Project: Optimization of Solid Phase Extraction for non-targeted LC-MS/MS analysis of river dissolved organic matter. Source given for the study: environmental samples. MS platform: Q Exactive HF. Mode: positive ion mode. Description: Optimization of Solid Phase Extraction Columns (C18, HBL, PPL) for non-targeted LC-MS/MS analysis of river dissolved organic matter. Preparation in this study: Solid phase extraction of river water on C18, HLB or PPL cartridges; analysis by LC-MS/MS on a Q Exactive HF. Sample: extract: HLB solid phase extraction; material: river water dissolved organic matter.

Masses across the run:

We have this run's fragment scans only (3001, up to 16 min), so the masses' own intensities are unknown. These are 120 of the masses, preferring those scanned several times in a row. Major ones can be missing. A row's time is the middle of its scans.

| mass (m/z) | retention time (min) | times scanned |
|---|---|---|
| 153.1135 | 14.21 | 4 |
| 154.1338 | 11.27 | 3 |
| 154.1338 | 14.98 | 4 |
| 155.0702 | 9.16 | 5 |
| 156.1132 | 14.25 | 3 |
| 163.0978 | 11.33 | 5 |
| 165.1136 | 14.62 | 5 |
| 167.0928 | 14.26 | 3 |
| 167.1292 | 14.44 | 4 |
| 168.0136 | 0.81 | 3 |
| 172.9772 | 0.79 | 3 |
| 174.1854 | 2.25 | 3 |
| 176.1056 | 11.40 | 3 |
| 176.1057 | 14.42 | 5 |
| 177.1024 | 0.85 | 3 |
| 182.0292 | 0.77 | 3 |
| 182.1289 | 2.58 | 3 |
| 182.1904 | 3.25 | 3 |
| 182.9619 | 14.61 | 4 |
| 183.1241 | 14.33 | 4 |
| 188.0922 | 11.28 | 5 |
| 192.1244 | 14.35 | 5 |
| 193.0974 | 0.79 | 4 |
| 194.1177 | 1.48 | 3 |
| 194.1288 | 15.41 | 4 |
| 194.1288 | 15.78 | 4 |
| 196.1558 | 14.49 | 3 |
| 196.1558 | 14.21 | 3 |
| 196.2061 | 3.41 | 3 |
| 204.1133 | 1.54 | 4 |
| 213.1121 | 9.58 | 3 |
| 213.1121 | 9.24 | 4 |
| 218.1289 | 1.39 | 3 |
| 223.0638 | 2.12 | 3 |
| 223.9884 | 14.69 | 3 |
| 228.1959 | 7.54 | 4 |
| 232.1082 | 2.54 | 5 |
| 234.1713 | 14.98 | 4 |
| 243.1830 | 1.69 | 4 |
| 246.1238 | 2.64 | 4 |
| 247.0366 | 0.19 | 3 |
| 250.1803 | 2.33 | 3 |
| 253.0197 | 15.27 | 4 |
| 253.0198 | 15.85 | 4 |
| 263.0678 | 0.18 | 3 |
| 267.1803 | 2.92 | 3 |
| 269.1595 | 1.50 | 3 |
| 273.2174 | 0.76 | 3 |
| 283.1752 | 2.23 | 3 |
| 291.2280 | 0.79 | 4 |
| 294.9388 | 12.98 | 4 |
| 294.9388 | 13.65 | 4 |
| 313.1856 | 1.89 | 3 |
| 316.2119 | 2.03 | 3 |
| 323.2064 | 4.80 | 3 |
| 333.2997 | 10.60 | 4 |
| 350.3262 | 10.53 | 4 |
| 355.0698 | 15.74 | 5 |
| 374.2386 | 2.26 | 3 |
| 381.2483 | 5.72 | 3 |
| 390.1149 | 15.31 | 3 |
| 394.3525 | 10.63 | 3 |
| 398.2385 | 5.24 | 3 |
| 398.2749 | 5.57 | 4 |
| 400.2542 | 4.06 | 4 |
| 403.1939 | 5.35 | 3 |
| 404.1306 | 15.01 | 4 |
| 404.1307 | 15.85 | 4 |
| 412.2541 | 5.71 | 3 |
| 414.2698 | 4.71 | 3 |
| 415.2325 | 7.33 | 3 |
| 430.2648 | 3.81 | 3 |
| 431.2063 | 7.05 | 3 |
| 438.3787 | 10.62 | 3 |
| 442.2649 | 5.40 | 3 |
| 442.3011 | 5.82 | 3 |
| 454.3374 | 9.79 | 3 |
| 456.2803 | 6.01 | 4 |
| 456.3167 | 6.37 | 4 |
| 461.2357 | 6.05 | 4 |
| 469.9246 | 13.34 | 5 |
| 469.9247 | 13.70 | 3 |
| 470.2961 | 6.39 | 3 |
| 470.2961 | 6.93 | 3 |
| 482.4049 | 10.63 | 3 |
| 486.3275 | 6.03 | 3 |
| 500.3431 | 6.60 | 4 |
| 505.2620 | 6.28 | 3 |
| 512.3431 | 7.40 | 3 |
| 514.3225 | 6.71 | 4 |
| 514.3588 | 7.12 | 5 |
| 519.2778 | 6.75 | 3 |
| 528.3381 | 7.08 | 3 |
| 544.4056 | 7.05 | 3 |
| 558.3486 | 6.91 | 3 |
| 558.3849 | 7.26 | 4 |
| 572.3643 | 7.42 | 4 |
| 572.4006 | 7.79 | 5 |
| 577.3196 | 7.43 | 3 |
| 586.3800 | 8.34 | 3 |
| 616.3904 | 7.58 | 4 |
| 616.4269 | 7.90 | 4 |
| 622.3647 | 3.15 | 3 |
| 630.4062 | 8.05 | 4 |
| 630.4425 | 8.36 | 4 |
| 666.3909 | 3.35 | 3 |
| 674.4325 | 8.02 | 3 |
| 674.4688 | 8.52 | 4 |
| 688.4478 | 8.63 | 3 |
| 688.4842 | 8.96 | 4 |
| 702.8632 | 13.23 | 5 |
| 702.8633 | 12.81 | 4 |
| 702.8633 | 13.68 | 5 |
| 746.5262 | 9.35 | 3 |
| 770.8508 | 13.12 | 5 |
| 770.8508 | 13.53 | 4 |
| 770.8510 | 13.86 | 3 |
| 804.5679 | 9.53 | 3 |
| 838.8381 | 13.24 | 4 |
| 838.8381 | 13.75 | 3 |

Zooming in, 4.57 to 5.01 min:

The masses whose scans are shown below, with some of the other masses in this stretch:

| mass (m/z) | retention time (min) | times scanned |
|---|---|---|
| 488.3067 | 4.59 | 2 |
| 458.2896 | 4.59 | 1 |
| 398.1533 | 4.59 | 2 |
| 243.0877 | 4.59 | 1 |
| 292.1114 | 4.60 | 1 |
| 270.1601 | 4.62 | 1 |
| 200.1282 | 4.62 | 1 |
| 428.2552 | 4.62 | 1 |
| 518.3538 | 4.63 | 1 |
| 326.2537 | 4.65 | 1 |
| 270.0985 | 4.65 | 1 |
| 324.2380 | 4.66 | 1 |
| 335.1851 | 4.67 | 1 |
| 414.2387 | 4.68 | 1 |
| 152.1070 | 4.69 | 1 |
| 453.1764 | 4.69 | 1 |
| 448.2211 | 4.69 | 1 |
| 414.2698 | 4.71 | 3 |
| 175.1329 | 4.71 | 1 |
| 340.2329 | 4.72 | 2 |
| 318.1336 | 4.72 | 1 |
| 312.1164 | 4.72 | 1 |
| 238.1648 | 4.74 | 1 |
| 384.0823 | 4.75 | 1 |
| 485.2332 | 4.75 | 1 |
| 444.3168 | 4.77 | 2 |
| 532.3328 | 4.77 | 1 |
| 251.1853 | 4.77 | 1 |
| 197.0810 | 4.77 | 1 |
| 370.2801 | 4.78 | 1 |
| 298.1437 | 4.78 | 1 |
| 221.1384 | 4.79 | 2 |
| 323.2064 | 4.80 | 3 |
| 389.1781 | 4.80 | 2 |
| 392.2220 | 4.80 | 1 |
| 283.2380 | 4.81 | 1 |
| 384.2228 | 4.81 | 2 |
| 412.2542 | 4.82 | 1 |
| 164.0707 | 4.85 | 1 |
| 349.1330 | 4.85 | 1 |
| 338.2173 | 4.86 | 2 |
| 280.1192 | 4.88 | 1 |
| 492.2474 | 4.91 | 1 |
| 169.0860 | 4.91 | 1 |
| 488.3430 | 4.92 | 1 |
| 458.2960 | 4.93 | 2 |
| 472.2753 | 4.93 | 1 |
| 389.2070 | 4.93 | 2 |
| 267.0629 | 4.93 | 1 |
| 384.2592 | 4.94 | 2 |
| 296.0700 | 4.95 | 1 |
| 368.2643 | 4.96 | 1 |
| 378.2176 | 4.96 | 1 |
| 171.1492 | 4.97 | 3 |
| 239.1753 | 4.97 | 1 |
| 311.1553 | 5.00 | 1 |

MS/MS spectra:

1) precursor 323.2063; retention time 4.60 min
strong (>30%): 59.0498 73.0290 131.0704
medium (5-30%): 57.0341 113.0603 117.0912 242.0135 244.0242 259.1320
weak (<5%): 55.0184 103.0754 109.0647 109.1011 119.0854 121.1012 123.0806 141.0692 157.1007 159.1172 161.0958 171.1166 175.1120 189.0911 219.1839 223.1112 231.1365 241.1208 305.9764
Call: C15H31O7+; most likely C15H30O7 as [M+H]+. No structure assigned.
Fragment ions:
  171.1166 C13H15+
  161.0958 C11H13O+
  157.1007 C12H13+
  131.0704 C6H11O3+
  123.0806 C8H11O+
  117.0912 C6H13O2+
  113.0603 C6H9O2+
  109.1011 C8H13+
  109.0647 C7H9O+
  103.0754 C5H11O2+
  73.0290 C3H5O2+
  59.0498 C3H7O+
  57.0341 C3H5O+
  55.0184 C3H3O+

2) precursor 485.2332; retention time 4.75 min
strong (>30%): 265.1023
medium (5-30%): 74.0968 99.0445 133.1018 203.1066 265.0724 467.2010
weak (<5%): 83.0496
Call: Low-mass fragments fit 133.1018 C10H13+, 99.0445 C5H7O2+, 74.0968 C4H12N+.

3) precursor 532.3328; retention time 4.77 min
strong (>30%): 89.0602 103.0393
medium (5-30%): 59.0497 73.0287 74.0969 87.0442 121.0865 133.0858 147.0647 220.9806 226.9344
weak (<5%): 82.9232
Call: C23H50NO12+; most likely C23H46O12 as [M+NH4]+. No structure assigned. Likely class: Carboxylic acids and derivatives.
Fragment ions:
  147.0647 C6H11O4+
  133.0858 C6H13O3+
  121.0865 C5H13O3+
  103.0393 C4H7O3+
  89.0602 C4H9O2+
  87.0442 C4H7O2+
  73.0287 C3H5O2+
  59.0497 C3H7O+

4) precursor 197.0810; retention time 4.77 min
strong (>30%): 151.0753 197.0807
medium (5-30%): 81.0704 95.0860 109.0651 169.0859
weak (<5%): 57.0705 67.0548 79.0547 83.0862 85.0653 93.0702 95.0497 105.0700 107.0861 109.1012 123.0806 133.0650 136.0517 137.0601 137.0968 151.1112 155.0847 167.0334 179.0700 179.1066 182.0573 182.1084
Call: Tentative: Cantharidin (C10H12O4, [M+H]+), CC12C(=O)OC(=O)C1(C)C1CCC2O1, or a close isomer.
Fragment ions:
  197.0807 C10H13O4+ precursor
  179.0700 C10H11O3+ (loss of H2O)
  169.0859 C9H13O3+ (loss of CO)
  151.0753 C9H11O2+ (loss of CH2O2)
  137.0601 C8H9O2+ (loss of C2H4O2)
  133.0650 C9H9O+ (loss of CH2O2 + H2O)
  123.0806 C8H11O+ (loss of C2H2O3)
  109.0651 C7H9O+ (loss of C3H4O3)
  107.0861 C8H11+ (loss of C2H2O4)
  105.0700 C8H9+ (loss of C2H4O4)
  95.0860 C7H11+
  95.0497 C6H7O+
  93.0702 C7H9+
  81.0704 C6H9+
  79.0547 C6H7+
  67.0548 C5H7+

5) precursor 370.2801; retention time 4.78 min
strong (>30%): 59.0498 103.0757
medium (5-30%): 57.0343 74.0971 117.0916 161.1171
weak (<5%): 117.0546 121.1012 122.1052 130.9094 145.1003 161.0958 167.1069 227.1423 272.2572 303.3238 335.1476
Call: The ion is C17H40NO7+. Likely class: Organooxygen compounds.
Fragment ions:
  161.1171 C8H17O3+
  161.0958 C11H13O+
  117.0916 C6H13O2+
  103.0757 C5H11O2+
  59.0498 C3H7O+
  57.0343 C3H5O+

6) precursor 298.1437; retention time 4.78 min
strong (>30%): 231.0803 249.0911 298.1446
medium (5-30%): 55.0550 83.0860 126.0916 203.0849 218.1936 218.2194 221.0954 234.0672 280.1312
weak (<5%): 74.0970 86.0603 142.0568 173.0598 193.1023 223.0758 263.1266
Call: C18H20NO3+; most likely C18H19NO3 as [M+H]+. No structure assigned. Likely class: Aporphines.
Fragment ions:
  298.1446 C18H20NO3+ precursor
  249.0911 C17H13O2+
  234.0672 C16H10O2+•
  231.0803 C17H11O+
  223.0758 C15H11O2+ (loss of C3H9NO)
  203.0849 C16H11+
  193.1023 C15H13+
  126.0916 C7H12NO+
  86.0603 C4H8NO+
  83.0860 C6H11+
  55.0550 C4H7+
Ranked candidates for C18H19NO3 [M+H]+:
  CN1CCc2ccc(CO)c3c2C1Cc1ccc(O)c(O)c1-3 (0.19)
  other (0.81)

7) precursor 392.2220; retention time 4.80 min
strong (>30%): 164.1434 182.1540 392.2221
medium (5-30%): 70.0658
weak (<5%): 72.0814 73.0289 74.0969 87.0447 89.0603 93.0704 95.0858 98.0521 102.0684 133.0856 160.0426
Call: Level 2: Trospium | C25H30NO3 | [M]+ | O=C(OC1CC2CCC(C1)[N+]21CCCC1)C(O)(c1ccccc1)c1ccccc1.
Fragment ions:
  392.2221 C25H30NO3+ precursor
  182.1540 C11H20NO+
  164.1434 C11H18N+
  95.0858 C7H11+
  93.0704 C7H9+
  72.0814 C4H10N+
  70.0658 C4H8N+ pyrrolinium (proline/pyrrolidine immonium)

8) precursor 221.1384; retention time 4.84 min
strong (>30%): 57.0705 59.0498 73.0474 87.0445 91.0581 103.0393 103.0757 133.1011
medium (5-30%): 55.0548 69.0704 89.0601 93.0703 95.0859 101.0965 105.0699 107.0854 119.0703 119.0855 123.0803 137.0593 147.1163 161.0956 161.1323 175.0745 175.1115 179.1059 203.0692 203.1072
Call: C10H21O5+; most likely C10H20O5 as [M+H]+. No structure assigned.
Fragment ions:
  137.0593 C8H9O2+
  123.0803 C8H11O+
  119.0855 C9H11+
  119.0703 C5H11O3+
  107.0854 C8H11+
  105.0699 C8H9+
  103.0757 C5H11O2+
  103.0393 C4H7O3+
  101.0965 C6H13O+
  95.0859 C7H11+
  93.0703 C7H9+
  89.0601 C4H9O2+
  87.0445 C4H7O2+
  69.0704 C5H9+
  59.0498 C3H7O+
  57.0705 C4H9+
  55.0548 C4H7+

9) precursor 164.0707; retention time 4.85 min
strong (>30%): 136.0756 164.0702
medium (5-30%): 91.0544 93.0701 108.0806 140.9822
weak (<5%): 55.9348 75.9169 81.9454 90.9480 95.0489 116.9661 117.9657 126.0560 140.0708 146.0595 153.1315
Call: The ion is C9H10NO2+. A better scan would help confirm this.
Fragment ions:
  164.0702 C9H10NO2+ precursor
  136.0756 C8H10NO+ (loss of CO)
  108.0806 C7H10N+ (loss of C2O2)
  93.0701 C7H9+ (loss of C2HNO2)
  91.0544 C7H7+ (loss of C2H3NO2)

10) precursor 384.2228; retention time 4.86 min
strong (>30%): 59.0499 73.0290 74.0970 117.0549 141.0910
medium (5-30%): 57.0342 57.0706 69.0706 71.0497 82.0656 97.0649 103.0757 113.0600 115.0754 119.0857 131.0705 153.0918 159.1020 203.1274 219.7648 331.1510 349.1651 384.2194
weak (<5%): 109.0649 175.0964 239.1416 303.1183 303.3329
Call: Best ion formula, uncertain: C16H34NO9+.
Fragment ions:
  384.2194 C16H34NO9+ precursor
  203.1274 C10H19O4+
  159.1020 C8H15O3+
  153.0918 C9H13O2+
  141.0910 C8H13O2+
  131.0705 C6H11O3+
  119.0857 C9H11+
  117.0549 C5H9O3+
  115.0754 C6H11O2+
  113.0600 C6H9O2+
  109.0649 C7H9O+
  103.0757 C5H11O2+
  97.0649 C6H9O+
  73.0290 C3H5O2+
  71.0497 C4H7O+
  69.0706 C5H9+
  59.0499 C3H7O+
  57.0706 C4H9+
  57.0342 C3H5O+

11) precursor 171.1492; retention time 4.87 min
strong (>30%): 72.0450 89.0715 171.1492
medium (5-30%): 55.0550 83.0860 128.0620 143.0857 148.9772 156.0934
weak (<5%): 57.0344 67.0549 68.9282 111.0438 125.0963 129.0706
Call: [M+H]+ of C9H18N2O; best candidate, uncertain: 3-Cyclohexyl-1,1-dimethylurea, CN(C)C(=O)NC1CCCCC1.
Fragment ions:
  171.1492 C9H19N2O+ precursor
  89.0715 C3H9N2O+ (loss of C6H10)
  83.0860 C6H11+ (loss of C3H8N2O)
  72.0450 C3H6NO+ (loss of C6H13N)
  55.0550 C4H7+
Ranked candidates for C9H18N2O [M+H]+:
  3-Cyclohexyl-1,1-dimethylurea, CN(C)C(=O)NC1CCCCC1 (0.54)
  other (0.46)

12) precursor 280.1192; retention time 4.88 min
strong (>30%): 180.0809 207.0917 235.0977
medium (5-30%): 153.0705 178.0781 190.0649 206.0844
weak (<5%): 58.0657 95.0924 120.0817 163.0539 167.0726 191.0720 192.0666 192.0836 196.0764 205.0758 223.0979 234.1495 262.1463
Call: [M+H]+ of C15H13N5O; best candidate, uncertain: N-[[4-[2-(2H-tetrazol-5-yl)phenyl]phenyl]methyl]formamide, O=CNCc1ccc(-c2ccccc2-c2nn[nH]n2)cc1. Likely class: Benzene and substituted derivatives.
Fragment ions:
  235.0977 C14H11N4+ (loss of CH3NO)
  223.0979 C13H11N4+ (loss of C2H3NO)
  207.0917 C14H11N2+ (loss of CH3N3O)
  206.0844 C14H10N2+•
  180.0809 C13H10N+
  153.0705 C12H9+
Ranked candidates for C15H13N5O [M+H]+:
  N-[[4-[2-(2H-tetrazol-5-yl)phenyl]phenyl]methyl]formamide, O=CNCc1ccc(-c2ccccc2-c2nn[nH]n2)cc1 (0.63)
  other (0.37)

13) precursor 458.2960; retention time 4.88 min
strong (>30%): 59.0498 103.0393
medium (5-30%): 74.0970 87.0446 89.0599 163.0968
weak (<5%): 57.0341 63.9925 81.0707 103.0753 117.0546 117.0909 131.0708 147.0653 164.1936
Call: The ion is C20H44NO10+.
Fragment ions:
  163.0968 C7H15O4+
  147.0653 C6H11O4+
  117.0909 C6H13O2+
  103.0393 C4H7O3+
  89.0599 C4H9O2+
  87.0446 C4H7O2+
  59.0498 C3H7O+

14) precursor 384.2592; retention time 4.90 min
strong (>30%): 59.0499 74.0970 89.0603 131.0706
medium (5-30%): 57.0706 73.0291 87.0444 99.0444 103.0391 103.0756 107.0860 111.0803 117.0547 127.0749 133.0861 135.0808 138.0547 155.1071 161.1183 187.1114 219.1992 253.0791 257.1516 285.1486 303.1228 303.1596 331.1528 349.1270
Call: The ion is C17H38NO8+.
Fragment ions:
  219.1992 C15H25N+•
  187.1114 C13H15O+
  161.1183 C8H17O3+
  155.1071 C9H15O2+
  135.0808 C9H11O+
  133.0861 C6H13O3+
  131.0706 C6H11O3+
  127.0749 C7H11O2+
  117.0547 C5H9O3+
  111.0803 C7H11O+
  107.0860 C8H11+
  103.0756 C5H11O2+
  103.0391 C4H7O3+
  99.0444 C5H7O2+
  89.0603 C4H9O2+
  87.0444 C4H7O2+
  73.0291 C3H5O2+
  59.0499 C3H7O+
  57.0706 C4H9+

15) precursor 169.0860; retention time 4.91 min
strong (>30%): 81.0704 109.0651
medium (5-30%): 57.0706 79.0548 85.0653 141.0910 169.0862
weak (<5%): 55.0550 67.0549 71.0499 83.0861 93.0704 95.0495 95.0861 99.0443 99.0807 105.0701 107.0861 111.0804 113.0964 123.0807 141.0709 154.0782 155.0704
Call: The ion is C9H13O3+.
Fragment ions:
  169.0862 C9H13O3+ precursor
  141.0910 C8H13O2+ (loss of CO)
  109.0651 C7H9O+ (loss of C2H4O2)
  85.0653 C5H9O+ (loss of C4H4O2)
  81.0704 C6H9+ (loss of C3H4O3)
  79.0548 C6H7+ (loss of C3H6O3)
  57.0706 C4H9+

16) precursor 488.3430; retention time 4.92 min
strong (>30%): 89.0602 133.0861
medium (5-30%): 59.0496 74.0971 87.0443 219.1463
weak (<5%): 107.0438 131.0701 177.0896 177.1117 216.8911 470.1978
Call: C22H50NO10+; most likely C22H46O10 as [M+NH4]+. No structure assigned. Likely class: Organooxygen compounds.
Fragment ions:
  133.0861 C6H13O3+
  89.0602 C4H9O2+
  87.0443 C4H7O2+
  59.0496 C3H7O+
Ranked candidates for C22H46O10 [M+NH4]+:
  CC(C)(C)OCCOCCOCCOCCOCCOCCOCCOCCOCCO (0.34)
  CCCCOCCOCCOCCOCCOCCOCCOCCOCCOCCO (0.13)
  CCC(C)OCCOCCOCCOCCOCCOCCOCCOCCOCCO (0.07)
  CC(C)COCCOCCOCCOCCOCCOCCOCCOCCOCCO (0.03)
  other (0.43)

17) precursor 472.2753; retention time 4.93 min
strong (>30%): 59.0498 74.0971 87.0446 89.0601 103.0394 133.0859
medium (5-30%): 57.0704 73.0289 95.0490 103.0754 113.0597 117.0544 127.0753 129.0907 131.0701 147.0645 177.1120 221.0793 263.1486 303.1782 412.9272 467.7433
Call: Best ion formula, uncertain: C20H42NO11+.
Fragment ions:
  263.1486 C12H23O6+
  177.1120 C8H17O4+
  147.0645 C6H11O4+
  133.0859 C6H13O3+
  131.0701 C6H11O3+
  129.0907 C7H13O2+
  127.0753 C7H11O2+
  117.0544 C5H9O3+
  113.0597 C6H9O2+
  103.0754 C5H11O2+
  103.0394 C4H7O3+
  95.0490 C6H7O+
  89.0601 C4H9O2+
  87.0446 C4H7O2+
  73.0289 C3H5O2+
  59.0498 C3H7O+
  57.0704 C4H9+

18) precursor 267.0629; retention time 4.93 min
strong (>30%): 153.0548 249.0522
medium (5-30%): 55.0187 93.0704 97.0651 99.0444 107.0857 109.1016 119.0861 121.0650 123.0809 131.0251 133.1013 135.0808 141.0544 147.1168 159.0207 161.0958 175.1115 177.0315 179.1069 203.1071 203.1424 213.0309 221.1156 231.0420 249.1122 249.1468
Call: Likely calcium adduct ion: CaC7H17NO7+.

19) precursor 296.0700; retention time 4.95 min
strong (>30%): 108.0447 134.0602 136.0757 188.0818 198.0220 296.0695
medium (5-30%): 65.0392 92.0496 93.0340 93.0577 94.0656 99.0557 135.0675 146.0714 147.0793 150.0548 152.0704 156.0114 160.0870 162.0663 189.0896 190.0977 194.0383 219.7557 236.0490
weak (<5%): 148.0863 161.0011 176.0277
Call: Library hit: Acetyl-sulfamethoxazole; C12H13N3O4S; [M+H]+; N(c1cc(C)on1)S(=O)(=O)c1ccc(NC(C)=O)cc1.
Fragment ions:
  296.0695 C12H14N3O4S+ precursor
  236.0490 C10H10N3O2S+ (loss of C2H4O2)
  198.0220 C8H8NO3S+ (*S(=O)(=O)c1ccc(NC(C)=O)cc1)
  194.0383 C8H8N3OS+
  190.0977 C10H12N3O+
  188.0818 C10H10N3O+
  176.0277 C8H6N3S+
  162.0663 C8H8N3O+
  161.0011 C4H5N2O3S+ (*S(=O)(=O)Nc1cc(C)on1)
  160.0870 C9H10N3+
  156.0114 C6H6NO2S+
  152.0704 C8H10NO2+
  150.0548 C8H8NO2+
  148.0863 C8H10N3+
  147.0793 C8H9N3+•
  146.0714 C8H8N3+
  136.0757 C8H10NO+ (*c1ccc(NC(C)=O)cc1)
  134.0602 C8H8NO+ (*c1ccc(NC(C)=O)cc1)
  108.0447 C6H6NO+
  99.0557 C4H7N2O+ (*Nc1cc(C)on1)
  94.0656 C6H8N+
  93.0577 C6H7N+•
  93.0340 C6H5O+
  92.0496 C6H6N+
  65.0392 C5H5+

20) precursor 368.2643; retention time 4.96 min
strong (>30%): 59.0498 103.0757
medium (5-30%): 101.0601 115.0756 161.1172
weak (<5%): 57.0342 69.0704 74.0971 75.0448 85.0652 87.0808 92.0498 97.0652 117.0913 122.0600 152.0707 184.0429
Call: C17H38NO7+; most likely C17H34O7 as [M+NH4]+. No structure assigned.
Fragment ions:
  161.1172 C8H17O3+
  115.0756 C6H11O2+
  103.0757 C5H11O2+
  101.0601 C5H9O2+
  97.0652 C6H9O+
  59.0498 C3H7O+
  57.0342 C3H5O+

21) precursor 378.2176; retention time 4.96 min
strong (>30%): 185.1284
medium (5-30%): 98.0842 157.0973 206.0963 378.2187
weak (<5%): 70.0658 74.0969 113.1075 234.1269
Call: C23H28N3O2+; most likely C23H27N3O2 as [M+H]+. No structure assigned. Likely class: Benzazepines.
Fragment ions:
  378.2187 C23H28N3O2+ precursor
  206.0963 C15H12N+
  185.1284 C9H17N2O2+
  157.0973 C7H13N2O2+
  74.0969 C4H12N+
Ranked candidates for C23H27N3O2 [M+H]+:
  O=C(O)CN1CCN(CCCN2c3ccccc3C=Cc3ccccc32)CC1 (in silico) (0.22)
  other (0.78)

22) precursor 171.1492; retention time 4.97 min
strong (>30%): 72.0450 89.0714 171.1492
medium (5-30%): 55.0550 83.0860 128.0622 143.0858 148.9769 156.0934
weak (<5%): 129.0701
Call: [M+H]+ of C9H18N2O; best candidate, uncertain: 3-Cyclohexyl-1,1-dimethylurea, CN(C)C(=O)NC1CCCCC1.
Fragment ions:
  171.1492 C9H19N2O+ precursor
  89.0714 C3H9N2O+ (loss of C6H10)
  83.0860 C6H11+ (loss of C3H8N2O)
  72.0450 C3H6NO+ (loss of C6H13N)
  55.0550 C4H7+
Ranked candidates for C9H18N2O [M+H]+:
  3-Cyclohexyl-1,1-dimethylurea, CN(C)C(=O)NC1CCCCC1 (0.55)
  other (0.45)

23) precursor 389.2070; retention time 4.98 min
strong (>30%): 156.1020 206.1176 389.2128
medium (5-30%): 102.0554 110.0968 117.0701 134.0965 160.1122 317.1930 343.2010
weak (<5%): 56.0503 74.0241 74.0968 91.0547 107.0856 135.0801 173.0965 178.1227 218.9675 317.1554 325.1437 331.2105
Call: Likely CC(NC(CCc1ccccc1)C(=O)O)C(=O)N1C(C(=O)O)CC2CCCC21 or a close isomer (C21H28N2O5, [M+H]+).
Fragment ions:
  206.1176 C12H16NO2+
  160.1122 C11H14N+
  156.1020 C8H14NO2+
  134.0965 C9H12N+
  117.0701 C9H9+
  110.0968 C7H12N+
  102.0554 C4H8NO2+
  91.0547 C7H7+

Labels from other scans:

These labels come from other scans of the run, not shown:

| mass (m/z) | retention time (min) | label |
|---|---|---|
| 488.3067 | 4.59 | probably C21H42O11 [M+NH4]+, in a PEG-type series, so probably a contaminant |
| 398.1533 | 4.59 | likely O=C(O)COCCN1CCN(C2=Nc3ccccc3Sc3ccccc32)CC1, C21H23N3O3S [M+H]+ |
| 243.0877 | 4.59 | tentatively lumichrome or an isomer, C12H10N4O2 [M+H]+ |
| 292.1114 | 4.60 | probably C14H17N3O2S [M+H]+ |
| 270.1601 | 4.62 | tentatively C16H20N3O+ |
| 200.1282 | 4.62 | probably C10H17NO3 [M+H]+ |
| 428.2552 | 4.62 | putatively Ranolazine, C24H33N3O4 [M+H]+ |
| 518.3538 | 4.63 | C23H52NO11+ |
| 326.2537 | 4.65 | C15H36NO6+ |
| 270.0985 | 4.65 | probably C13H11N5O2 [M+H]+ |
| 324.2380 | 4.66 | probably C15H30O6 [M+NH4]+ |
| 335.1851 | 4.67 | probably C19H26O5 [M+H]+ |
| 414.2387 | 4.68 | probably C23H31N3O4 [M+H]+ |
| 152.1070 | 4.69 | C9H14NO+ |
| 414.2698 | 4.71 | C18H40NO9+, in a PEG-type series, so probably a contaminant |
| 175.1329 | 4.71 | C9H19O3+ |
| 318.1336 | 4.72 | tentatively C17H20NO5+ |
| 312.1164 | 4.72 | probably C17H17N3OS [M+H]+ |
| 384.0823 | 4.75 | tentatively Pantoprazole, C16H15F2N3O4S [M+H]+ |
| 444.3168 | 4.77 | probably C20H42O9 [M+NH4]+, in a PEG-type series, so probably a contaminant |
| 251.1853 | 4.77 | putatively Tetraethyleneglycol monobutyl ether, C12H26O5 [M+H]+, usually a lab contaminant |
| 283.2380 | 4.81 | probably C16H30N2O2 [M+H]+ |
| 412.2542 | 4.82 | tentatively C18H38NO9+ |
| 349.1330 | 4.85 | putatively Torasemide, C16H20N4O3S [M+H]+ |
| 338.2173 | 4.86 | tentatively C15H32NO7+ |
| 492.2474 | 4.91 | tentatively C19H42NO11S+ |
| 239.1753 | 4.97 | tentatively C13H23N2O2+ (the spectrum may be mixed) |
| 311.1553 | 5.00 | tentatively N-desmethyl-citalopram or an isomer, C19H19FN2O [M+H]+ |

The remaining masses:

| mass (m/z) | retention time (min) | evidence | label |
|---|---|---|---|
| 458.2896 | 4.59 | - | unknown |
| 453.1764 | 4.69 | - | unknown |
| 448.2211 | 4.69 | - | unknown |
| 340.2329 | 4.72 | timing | probably [M+NH4]+ of the molecule that gives 323.2064 (C15H30O7) |
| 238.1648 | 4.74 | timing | probably [M+NH4]+ of the molecule that gives 221.1384 (C10H20O5) |
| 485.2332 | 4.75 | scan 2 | unknown |
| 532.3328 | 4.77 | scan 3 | probably C23H46O12 [M+NH4]+, in a PEG-type series, so probably a contaminant |
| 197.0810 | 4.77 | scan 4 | tentatively Cantharidin or an isomer, C10H12O4 [M+H]+ |
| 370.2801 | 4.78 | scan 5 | C17H40NO7+ |
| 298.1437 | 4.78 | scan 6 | probably C18H19NO3 [M+H]+ |
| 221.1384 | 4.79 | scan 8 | probably C10H20O5 [M+H]+ |
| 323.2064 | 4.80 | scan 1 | probably C15H30O7 [M+H]+ |
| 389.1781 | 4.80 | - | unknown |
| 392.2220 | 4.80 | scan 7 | putatively Trospium, C25H30NO3 [M]+ |
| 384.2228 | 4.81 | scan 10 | tentatively C16H34NO9+ |
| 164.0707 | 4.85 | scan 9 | probably C9H10NO2+ |
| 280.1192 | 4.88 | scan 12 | tentatively N-[[4-[2-(2H-tetrazol-5-yl)phenyl]phenyl]methyl]formamide, C15H13N5O [M+H]+ |
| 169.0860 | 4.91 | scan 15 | C9H13O3+ |
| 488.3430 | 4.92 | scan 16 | probably C22H46O10 [M+NH4]+, in a PEG-type series, so probably a contaminant |
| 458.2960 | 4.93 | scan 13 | C20H44NO10+, in a PEG-type series, so probably a contaminant |
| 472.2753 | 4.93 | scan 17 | tentatively C20H42NO11+ |
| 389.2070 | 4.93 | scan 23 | likely CC(NC(CCc1ccccc1)C(=O)O)C(=O)N1C(C(=O)O)CC2CCCC21 or an isomer, C21H28N2O5 [M+H]+, often an added standard |
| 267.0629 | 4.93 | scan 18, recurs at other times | probably a calcium adduct ion (perhaps background, or a peak's tail) |
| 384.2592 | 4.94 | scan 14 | C17H38NO8+, in a PEG-type series, so probably a contaminant |
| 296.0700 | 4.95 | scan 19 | putatively Acetyl-sulfamethoxazole, C12H13N3O4S [M+H]+ |
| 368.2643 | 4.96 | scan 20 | probably C17H34O7 [M+NH4]+ |
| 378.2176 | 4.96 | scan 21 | probably C23H27N3O2 [M+H]+ |
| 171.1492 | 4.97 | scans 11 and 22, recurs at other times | tentatively 3-Cyclohexyl-1,1-dimethylurea, C9H18N2O [M+H]+ (perhaps background, or a peak's tail) |

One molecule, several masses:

- At 4.79 min, 2 masses probably come from one molecule, C10H20O5: 221.1384 [M+H]+ and 238.1648 [M+NH4]+.
- At 4.80 min, 2 masses probably come from one molecule, C15H30O7: 323.2064 [M+H]+ and 340.2329 [M+NH4]+.